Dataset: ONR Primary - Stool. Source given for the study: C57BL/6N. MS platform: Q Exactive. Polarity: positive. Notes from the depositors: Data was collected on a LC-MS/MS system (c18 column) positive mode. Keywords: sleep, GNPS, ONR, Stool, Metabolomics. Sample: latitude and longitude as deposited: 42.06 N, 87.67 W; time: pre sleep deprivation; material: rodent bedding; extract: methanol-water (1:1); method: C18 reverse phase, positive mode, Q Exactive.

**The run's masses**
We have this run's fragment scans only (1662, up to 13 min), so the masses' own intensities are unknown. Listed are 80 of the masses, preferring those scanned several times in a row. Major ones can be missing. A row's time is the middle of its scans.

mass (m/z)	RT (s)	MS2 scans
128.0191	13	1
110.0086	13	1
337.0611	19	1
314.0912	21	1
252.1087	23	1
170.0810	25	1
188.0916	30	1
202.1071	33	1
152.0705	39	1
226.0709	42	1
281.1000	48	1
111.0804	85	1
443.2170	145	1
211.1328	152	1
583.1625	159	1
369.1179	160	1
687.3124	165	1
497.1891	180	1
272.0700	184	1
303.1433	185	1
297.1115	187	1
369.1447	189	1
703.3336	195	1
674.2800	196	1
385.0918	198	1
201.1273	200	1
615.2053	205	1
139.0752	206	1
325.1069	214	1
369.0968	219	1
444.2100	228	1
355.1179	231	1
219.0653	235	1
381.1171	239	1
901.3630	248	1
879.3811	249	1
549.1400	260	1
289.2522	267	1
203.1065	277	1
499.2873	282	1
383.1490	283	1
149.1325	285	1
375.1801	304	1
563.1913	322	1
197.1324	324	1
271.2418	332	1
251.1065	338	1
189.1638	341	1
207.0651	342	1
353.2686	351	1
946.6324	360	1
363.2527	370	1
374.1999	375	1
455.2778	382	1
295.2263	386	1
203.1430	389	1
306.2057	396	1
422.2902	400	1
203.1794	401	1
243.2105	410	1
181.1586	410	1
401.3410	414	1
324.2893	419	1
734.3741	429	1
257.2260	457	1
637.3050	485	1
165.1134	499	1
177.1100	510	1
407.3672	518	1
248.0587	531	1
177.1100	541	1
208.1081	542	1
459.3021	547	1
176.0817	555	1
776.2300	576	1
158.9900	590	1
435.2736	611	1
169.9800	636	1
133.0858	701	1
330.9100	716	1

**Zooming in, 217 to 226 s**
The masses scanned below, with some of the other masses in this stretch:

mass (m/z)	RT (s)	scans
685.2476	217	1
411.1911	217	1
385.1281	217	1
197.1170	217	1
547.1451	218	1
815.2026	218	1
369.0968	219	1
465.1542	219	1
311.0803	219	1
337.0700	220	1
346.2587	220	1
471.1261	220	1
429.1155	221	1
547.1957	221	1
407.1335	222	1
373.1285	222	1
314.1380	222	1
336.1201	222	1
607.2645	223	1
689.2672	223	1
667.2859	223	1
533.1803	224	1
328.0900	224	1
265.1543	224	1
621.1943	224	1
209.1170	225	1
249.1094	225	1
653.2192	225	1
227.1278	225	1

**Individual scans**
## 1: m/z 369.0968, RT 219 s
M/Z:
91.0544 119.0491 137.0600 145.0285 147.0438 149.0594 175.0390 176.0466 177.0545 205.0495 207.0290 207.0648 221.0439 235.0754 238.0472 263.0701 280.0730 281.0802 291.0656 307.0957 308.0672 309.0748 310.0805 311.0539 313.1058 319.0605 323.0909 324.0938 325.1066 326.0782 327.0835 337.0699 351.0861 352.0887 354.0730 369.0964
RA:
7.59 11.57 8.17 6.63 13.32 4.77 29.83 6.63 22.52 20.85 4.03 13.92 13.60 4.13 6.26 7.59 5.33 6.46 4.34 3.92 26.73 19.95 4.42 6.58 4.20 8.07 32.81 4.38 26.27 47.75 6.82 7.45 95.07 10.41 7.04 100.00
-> Ion formula C20H17O7+; adduct and structure open.
Fragment ions:
- m/z 369.0964 C20H17O7+ (precursor)
- m/z 351.0861 C20H15O6+ loss of H2O
- m/z 337.0699 C19H13O6+ loss of CH4O
- m/z 326.0782 C18H14O6+•
- m/z 325.1066 C19H17O5+ loss of CO2
- m/z 323.0909 C19H15O5+ loss of CH2O2
- m/z 319.0605 C19H11O5+
- m/z 311.0539 C17H11O6+ loss of C3H6O
- m/z 309.0748 C18H13O5+ loss of C2H4O2
- m/z 308.0672 C18H12O5+•
- m/z 307.0957 C19H15O4+ loss of CH2O3
- m/z 291.0656 C18H11O4+ loss of C2H6O3
- m/z 281.0802 C17H13O4+ loss of C3H4O3
- m/z 263.0701 C17H11O3+ loss of C3H6O4
- m/z 235.0754 C16H11O2+ loss of C4H6O5
- m/z 221.0439 C11H9O5+ loss of C9H8O2
- m/z 207.0648 C11H11O4+ loss of C9H6O3
- m/z 207.0290 C10H7O5+ loss of C10H10O2
- m/z 205.0495 C11H9O4+ loss of C9H8O3
- m/z 177.0545 C10H9O3+ loss of C10H8O4
- m/z 175.0390 C10H7O3+ loss of C10H10O4
- m/z 149.0594 C9H9O2+
- m/z 147.0438 C9H7O2+
- m/z 145.0285 C9H5O2+
- m/z 137.0600 C8H9O2+
- m/z 119.0491 C8H7O+
- m/z 91.0544 C7H7+

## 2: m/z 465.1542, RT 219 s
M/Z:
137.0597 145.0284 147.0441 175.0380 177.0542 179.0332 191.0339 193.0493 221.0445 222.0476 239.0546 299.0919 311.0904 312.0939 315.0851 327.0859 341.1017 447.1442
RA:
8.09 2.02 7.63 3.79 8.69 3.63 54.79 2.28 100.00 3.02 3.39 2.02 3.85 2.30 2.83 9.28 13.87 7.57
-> The ion is best explained as C26H25O8+.
Fragment ions:
- m/z 447.1442 C26H23O7+ loss of H2O
- m/z 341.1017 C19H17O6+ loss of C7H8O2
- m/z 327.0859 C18H15O6+ loss of C8H10O2
- m/z 221.0445 C11H9O5+
- m/z 191.0339 C10H7O4+
- m/z 177.0542 C10H9O3+
- m/z 147.0441 C9H7O2+
- m/z 137.0597 C8H9O2+

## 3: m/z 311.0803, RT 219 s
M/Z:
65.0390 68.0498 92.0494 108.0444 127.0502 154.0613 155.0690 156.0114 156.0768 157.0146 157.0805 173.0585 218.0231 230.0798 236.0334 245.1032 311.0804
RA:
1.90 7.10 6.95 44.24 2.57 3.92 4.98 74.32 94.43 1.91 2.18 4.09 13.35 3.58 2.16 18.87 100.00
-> Level 2: Sulfadimethoxine | C12H14N4O4S | [M+H]+ | COc1cc(NS(=O)(=O)c2ccc(N)cc2)nc(OC)n1 Could also be Sulfadoxine (COc1ncnc(NS(=O)(=O)c2ccc(N)cc2)c1OC). Compound class: Benzenoids > Benzene and substituted derivatives.
Fragment ions:
- m/z 311.0804 C12H15N4O4S+ (precursor)
- m/z 245.1032 C12H13N4O2+ loss of H2O2S
- m/z 218.0231 C6H8N3O4S+ loss of C6H7N
- m/z 156.0768 C6H10N3O2+ loss of C6H5NO2S
- m/z 156.0114 C6H6NO2S+ loss of C6H9N3O2
- m/z 154.0613 C6H8N3O2+ loss of C6H7NO2S
- m/z 127.0502 C5H7N2O2+ loss of C7H8N2O2S
- m/z 108.0444 C6H6NO+
- m/z 92.0494 C6H6N+
- m/z 65.0390 C5H5+

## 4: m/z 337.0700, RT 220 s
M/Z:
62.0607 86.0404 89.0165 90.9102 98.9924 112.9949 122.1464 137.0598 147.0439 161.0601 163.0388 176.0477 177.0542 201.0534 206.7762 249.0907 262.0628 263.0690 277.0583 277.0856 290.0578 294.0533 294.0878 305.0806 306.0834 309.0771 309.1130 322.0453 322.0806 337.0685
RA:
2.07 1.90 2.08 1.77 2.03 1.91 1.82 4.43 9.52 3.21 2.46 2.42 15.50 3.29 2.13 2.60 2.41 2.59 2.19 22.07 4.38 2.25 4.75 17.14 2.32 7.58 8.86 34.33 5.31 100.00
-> By mass alone: 137.0598 C8H9O2+. Candidate ion formulas, none certain: C11H17N2O8S+ 0.15.

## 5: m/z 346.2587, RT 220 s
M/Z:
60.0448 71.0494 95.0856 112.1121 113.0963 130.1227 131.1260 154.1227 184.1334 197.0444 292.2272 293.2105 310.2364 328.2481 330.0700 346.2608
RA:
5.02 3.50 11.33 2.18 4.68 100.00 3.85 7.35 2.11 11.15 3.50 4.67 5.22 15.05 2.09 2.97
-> C18H36NO5+; most likely C18H35NO5 as [M+H]+. No structure assigned.
Fragment ions:
- m/z 346.2608 C18H36NO5+ (precursor)
- m/z 328.2481 C18H34NO4+ loss of H2O
- m/z 293.2105 C18H29O3+ loss of 2 H2O + NH3
- m/z 154.1227 C9H16NO+ loss of C9H20O4
- m/z 130.1227 C7H16NO+
- m/z 113.0963 C7H13O+
- m/z 95.0856 C7H11+
- m/z 60.0448 C2H6NO+

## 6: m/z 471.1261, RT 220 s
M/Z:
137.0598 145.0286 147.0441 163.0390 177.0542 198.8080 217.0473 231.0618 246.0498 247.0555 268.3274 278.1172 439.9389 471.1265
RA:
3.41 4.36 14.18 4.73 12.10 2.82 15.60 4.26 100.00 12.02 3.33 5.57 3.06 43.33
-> C22H24NaO10+; most likely C22H24O10 as [M+Na]+. No structure assigned.
Fragment ions:
- m/z 471.1265 C22H24NaO10+ (precursor)
- m/z 246.0498 C11H11NaO5+•
- m/z 231.0618 C11H12NaO4+
- m/z 217.0473 C10H10NaO4+
- m/z 177.0542 C10H9O3+
- m/z 163.0390 C9H7O3+
- m/z 147.0441 C9H7O2+
- m/z 145.0286 C9H5O2+

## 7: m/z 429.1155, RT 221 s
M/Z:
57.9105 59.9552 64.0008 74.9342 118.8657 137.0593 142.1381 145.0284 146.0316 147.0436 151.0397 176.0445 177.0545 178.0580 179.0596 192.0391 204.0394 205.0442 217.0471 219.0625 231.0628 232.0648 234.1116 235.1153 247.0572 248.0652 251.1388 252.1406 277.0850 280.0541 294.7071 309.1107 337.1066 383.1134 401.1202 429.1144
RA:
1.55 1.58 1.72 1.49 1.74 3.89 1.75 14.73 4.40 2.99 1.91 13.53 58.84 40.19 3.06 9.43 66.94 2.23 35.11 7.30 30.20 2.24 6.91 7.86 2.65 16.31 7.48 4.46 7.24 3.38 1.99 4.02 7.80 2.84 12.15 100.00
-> C20H22NaO9+; most likely C20H22O9 as [M+Na]+. No structure assigned.
Fragment ions:
- m/z 429.1144 C20H22NaO9+ (precursor)
- m/z 401.1202 C19H22NaO8+ loss of CO
- m/z 337.1066 C20H17O5+
- m/z 309.1107 C17H18NaO4+ loss of C3H4O5
- m/z 277.0850 C18H13O3+
- m/z 248.0652 C11H13NaO5+•
- m/z 231.0628 C11H12NaO4+ loss of C9H10O5
- m/z 219.0625 C10H12NaO4+
- m/z 217.0471 C10H10NaO4+
- m/z 204.0394 C9H9NaO4+•
- m/z 192.0391 C8H9NaO4+•
- m/z 177.0545 C10H9O3+
- m/z 176.0445 C8H9NaO3+•
- m/z 147.0436 C9H7O2+
- m/z 145.0284 C9H5O2+
- m/z 137.0593 C8H9O2+
Candidates for C20H22O9 [M+Na]+, with the chance of each:
- COc1cc(C(=O)C(CO)Oc2c(OC)cc(C=O)cc2OC)cc(OC)c1O (in silico): 0.15
- not listed: 0.85

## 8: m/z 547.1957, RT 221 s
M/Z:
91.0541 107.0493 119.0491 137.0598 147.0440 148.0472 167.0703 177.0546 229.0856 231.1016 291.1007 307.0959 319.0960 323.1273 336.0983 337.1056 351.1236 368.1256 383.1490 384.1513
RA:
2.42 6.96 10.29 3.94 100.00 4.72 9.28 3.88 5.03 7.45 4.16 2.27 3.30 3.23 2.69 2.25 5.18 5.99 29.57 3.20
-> C31H31O9+; most likely C31H30O9 as [M+H]+. No structure assigned.
Fragment ions:
- m/z 383.1490 C22H23O6+ loss of C9H8O3
- m/z 351.1236 C21H19O5+ loss of C10H12O4
- m/z 291.1007 C19H15O3+
- m/z 231.1016 C14H15O3+
- m/z 229.0856 C14H13O3+
- m/z 167.0703 C9H11O3+
- m/z 147.0440 C9H7O2+
- m/z 119.0491 C8H7O+
- m/z 107.0493 C7H7O+

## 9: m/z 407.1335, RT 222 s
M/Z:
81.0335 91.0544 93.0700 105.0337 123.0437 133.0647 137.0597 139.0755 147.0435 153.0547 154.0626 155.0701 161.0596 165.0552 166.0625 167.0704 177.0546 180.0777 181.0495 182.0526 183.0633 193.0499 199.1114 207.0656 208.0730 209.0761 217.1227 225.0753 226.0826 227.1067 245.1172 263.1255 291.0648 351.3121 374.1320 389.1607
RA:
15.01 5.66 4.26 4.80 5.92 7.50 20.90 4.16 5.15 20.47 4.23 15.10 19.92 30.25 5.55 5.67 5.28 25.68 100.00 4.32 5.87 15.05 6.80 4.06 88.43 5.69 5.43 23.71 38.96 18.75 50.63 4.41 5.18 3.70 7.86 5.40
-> Appears at about the same time as scan 7, and together they fit one molecule, C20H22O9, as [M+Na]+ there and [M+H]+ here. That would make the ion C20H23O9+.
Fragment ions:
- m/z 291.0648 C18H11O4+
- m/z 245.1172 C15H17O3+ loss of C5H6O6
- m/z 227.1067 C15H15O2+ loss of C5H8O7
- m/z 226.0826 C11H14O5+•
- m/z 225.0753 C11H13O5+ loss of C9H10O4
- m/z 217.1227 C14H17O2+ loss of C6H6O7
- m/z 208.0730 C11H12O4+•
- m/z 207.0656 C11H11O4+
- m/z 199.1114 C14H15O+
- m/z 193.0499 C10H9O4+
- m/z 181.0495 C9H9O4+
- m/z 180.0777 C10H12O3+•
- m/z 177.0546 C10H9O3+
- m/z 167.0704 C9H11O3+
- m/z 165.0552 C9H9O3+
- m/z 161.0596 C10H9O2+
- m/z 155.0701 C8H11O3+
- m/z 153.0547 C8H9O3+
- m/z 147.0435 C9H7O2+
- m/z 139.0755 C8H11O2+
- m/z 137.0597 C8H9O2+
- m/z 133.0647 C9H9O+
- m/z 123.0437 C7H7O2+
- m/z 105.0337 C7H5O+
- m/z 93.0700 C7H9+
- m/z 91.0544 C7H7+
- m/z 81.0335 C5H5O+
Candidates for C20H22O9 [M+H]+, with the chance of each:
- COc1cc(C(=O)C(CO)Oc2c(OC)cc(C=O)cc2OC)cc(OC)c1O (in silico): 0.13
- not listed: 0.87

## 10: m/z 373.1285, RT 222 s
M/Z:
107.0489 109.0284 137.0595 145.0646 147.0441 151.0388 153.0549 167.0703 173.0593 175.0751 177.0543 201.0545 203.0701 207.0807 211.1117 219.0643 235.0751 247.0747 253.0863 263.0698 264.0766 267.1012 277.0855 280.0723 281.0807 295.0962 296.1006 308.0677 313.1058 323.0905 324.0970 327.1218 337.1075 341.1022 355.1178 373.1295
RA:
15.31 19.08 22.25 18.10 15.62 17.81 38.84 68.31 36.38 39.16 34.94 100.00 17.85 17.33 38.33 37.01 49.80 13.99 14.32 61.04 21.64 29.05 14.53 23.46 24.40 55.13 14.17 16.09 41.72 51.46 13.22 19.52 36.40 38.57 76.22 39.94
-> Ion formula C20H21O7+; adduct and structure open.
Fragment ions:
- m/z 373.1295 C20H21O7+ (precursor)
- m/z 355.1178 C20H19O6+ loss of H2O
- m/z 341.1022 C19H17O6+ loss of CH4O
- m/z 337.1075 C20H17O5+ loss of 2 H2O
- m/z 327.1218 C19H19O5+ loss of CH2O2
- m/z 323.0905 C19H15O5+
- m/z 308.0677 C18H12O5+•
- m/z 295.0962 C18H15O4+ loss of C2H6O3
- m/z 281.0807 C17H13O4+ loss of C3H8O3
- m/z 280.0723 C17H12O4+•
- m/z 277.0855 C18H13O3+
- m/z 267.1012 C17H15O3+ loss of C3H6O4
- m/z 263.0698 C17H11O3+
- m/z 253.0863 C16H13O3+ loss of C4H8O4
- m/z 247.0747 C17H11O2+
- m/z 235.0751 C16H11O2+ loss of C4H10O5
- m/z 219.0643 C12H11O4+ loss of C8H10O3
- m/z 211.1117 C15H15O+ loss of C5H6O6
- m/z 207.0807 C15H11O+ loss of C5H10O6
- m/z 203.0701 C12H11O3+ loss of C8H10O4
- m/z 201.0545 C12H9O3+ loss of C8H12O4
- m/z 177.0543 C10H9O3+ loss of C10H12O4
- m/z 175.0751 C11H11O2+ loss of C9H10O5
- m/z 173.0593 C11H9O2+
- m/z 167.0703 C9H11O3+
- m/z 153.0549 C8H9O3+
- m/z 151.0388 C8H7O3+
- m/z 147.0441 C9H7O2+
- m/z 145.0646 C10H9O+
- m/z 137.0595 C8H9O2+
- m/z 109.0284 C6H5O2+
- m/z 107.0489 C7H7O+

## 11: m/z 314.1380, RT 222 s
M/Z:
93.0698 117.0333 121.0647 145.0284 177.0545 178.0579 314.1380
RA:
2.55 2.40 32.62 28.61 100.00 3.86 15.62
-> feruloyltyramine, C18H19NO4, [M+H]+, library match (level 2). SMILES c1cc(O)c(OC)cc1C=CC(O)=NCCc1ccc(O)cc1. Belongs to Benzenoids / Phenols.
Fragment ions:
- m/z 314.1380 C18H20NO4+ (precursor)
- m/z 177.0545 C10H9O3+ loss of C8H11NO
- m/z 145.0284 C9H5O2+ loss of C9H15NO2
- m/z 121.0647 C8H9O+ (piece *CCc1ccc(O)cc1)
- m/z 117.0333 C8H5O+ loss of C10H15NO3
- m/z 93.0698 C7H9+

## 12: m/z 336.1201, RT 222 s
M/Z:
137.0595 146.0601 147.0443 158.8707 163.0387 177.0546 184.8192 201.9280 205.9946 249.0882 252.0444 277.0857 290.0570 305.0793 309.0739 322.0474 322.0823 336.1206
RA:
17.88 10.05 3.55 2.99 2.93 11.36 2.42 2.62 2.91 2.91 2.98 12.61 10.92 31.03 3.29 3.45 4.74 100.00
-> Comes out with scan 11, and together they fit one molecule, C18H19NO4, as [M+H]+ there and [M+Na]+ here. Likely feruloyltyramine, COc1cc(C=CC(=O)NCCc2ccc(O)cc2)ccc1O (C18H19NO4, [M+Na]+). Class: Phenols. This ion alone may not settle the call.
Fragment ions:
- m/z 336.1206 C18H19NNaO4+ (precursor)
- m/z 305.0793 C17H14NaO4+ loss of CH5N
- m/z 277.0857 C18H13O3+
- m/z 249.0882 C15H14NaO2+ loss of C3H5NO2
- m/z 177.0546 C10H9O3+ feruloyl acylium
- m/z 163.0387 C9H7O3+ caffeoyl acylium
- m/z 147.0443 C9H7O2+ coumaroyl acylium
- m/z 146.0601 C9H8NO+ loss of C9H11NaO3
- m/z 137.0595 C8H9O2+ loss of C10H10NNaO2

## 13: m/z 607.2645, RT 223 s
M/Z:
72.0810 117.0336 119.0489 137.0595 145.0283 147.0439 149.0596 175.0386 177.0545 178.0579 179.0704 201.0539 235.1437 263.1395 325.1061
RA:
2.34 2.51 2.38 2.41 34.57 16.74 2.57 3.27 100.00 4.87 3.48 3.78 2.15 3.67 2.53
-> Best ion formula, uncertain: C33H39N2O9+.
Fragment ions:
- m/z 177.0545 C10H9O3+
- m/z 147.0439 C9H7O2+
- m/z 145.0283 C9H5O2+

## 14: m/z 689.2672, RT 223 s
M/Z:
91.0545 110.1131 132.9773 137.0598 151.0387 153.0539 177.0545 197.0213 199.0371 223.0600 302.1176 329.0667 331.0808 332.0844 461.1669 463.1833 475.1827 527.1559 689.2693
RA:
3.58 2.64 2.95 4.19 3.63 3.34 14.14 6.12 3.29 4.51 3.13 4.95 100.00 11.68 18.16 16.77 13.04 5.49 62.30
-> Best ion formula, uncertain: C35H42N2NaO11+. This ion alone may not settle the call.
Fragment ions:
- m/z 689.2693 C35H42N2NaO11+ (precursor)
- m/z 527.1559 C27H27O11+ loss of C8H15N2Na
- m/z 475.1827 C25H28N2NaO6+
- m/z 463.1833 C24H28N2NaO6+
- m/z 461.1669 C24H26N2NaO6+
- m/z 331.0808 C17H15O7+
- m/z 329.0667 C17H13O7+
- m/z 223.0600 C11H11O5+
- m/z 197.0213 C10H6NaO3+
- m/z 177.0545 C10H9O3+
- m/z 137.0598 C8H9O2+

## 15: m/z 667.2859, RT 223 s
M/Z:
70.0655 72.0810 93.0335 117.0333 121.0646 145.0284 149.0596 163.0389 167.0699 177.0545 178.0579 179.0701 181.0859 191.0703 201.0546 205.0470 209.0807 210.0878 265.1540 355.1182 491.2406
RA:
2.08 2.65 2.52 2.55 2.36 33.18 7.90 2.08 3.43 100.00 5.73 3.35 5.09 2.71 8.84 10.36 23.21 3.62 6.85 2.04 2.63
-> Best ion formula, uncertain: C35H43N2O11+.
Fragment ions:
- m/z 265.1540 C14H21N2O3+
- m/z 209.0807 C11H13O4+
- m/z 201.0546 C12H9O3+
- m/z 181.0859 C10H13O3+
- m/z 177.0545 C10H9O3+
- m/z 149.0596 C9H9O2+
- m/z 145.0284 C9H5O2+

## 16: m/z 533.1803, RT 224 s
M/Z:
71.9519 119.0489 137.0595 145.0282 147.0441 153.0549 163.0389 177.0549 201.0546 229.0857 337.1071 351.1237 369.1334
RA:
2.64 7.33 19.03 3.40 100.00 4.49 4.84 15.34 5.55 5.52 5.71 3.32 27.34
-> C30H29O9+; most likely C30H28O9 as [M+H]+. No structure assigned.
Fragment ions:
- m/z 369.1334 C21H21O6+ loss of C9H8O3
- m/z 337.1071 C20H17O5+ loss of C10H12O4
- m/z 229.0857 C14H13O3+
- m/z 201.0546 C12H9O3+
- m/z 177.0549 C10H9O3+
- m/z 163.0389 C9H7O3+
- m/z 153.0549 C8H9O3+
- m/z 147.0441 C9H7O2+
- m/z 137.0595 C8H9O2+
- m/z 119.0489 C8H7O+

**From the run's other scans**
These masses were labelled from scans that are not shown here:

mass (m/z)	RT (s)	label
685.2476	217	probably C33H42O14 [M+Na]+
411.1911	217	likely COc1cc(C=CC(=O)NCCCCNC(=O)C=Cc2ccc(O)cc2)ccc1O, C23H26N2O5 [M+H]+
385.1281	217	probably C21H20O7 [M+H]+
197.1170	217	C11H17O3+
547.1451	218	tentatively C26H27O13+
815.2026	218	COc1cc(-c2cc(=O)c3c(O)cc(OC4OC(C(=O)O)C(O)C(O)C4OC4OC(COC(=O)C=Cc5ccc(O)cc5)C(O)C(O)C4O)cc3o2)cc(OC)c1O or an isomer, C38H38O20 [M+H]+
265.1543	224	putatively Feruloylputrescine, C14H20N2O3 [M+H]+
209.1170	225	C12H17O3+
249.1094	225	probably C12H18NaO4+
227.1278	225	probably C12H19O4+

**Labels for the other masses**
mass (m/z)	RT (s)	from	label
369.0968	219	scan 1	C20H17O7+
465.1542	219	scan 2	C26H25O8+
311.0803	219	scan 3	putatively Sulfadimethoxine or an isomer, C12H14N4O4S [M+H]+, often an added standard
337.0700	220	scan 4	unassigned
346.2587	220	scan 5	probably C18H35NO5 [M+H]+
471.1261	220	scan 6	probably C22H24O10 [M+Na]+
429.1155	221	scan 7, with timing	probably [M+Na]+ of the molecule that gives 407.1335 (C20H22O9)
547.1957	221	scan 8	probably C31H30O9 [M+H]+
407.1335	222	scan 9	probably C20H22O9 [M+H]+
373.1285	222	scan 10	C20H21O7+
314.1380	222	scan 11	putatively feruloyltyramine, C18H19NO4 [M+H]+
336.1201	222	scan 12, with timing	probably [M+Na]+ of the molecule that gives 314.1380 (putatively feruloyltyramine)
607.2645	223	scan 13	tentatively C33H39N2O9+
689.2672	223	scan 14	tentatively C35H42N2NaO11+
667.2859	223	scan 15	tentatively C35H43N2O11+
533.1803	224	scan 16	probably C30H28O9 [M+H]+
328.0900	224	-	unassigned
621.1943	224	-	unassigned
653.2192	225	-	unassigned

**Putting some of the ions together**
- At 222 s, 2 masses probably come from one molecule, C20H22O9: 407.1335 [M+H]+ and 429.1155 [M+Na]+.
- At 222 s, 2 masses probably come from one molecule, putatively feruloyltyramine (C18H19NO4): 314.1380 [M+H]+ and 336.1201 [M+Na]+.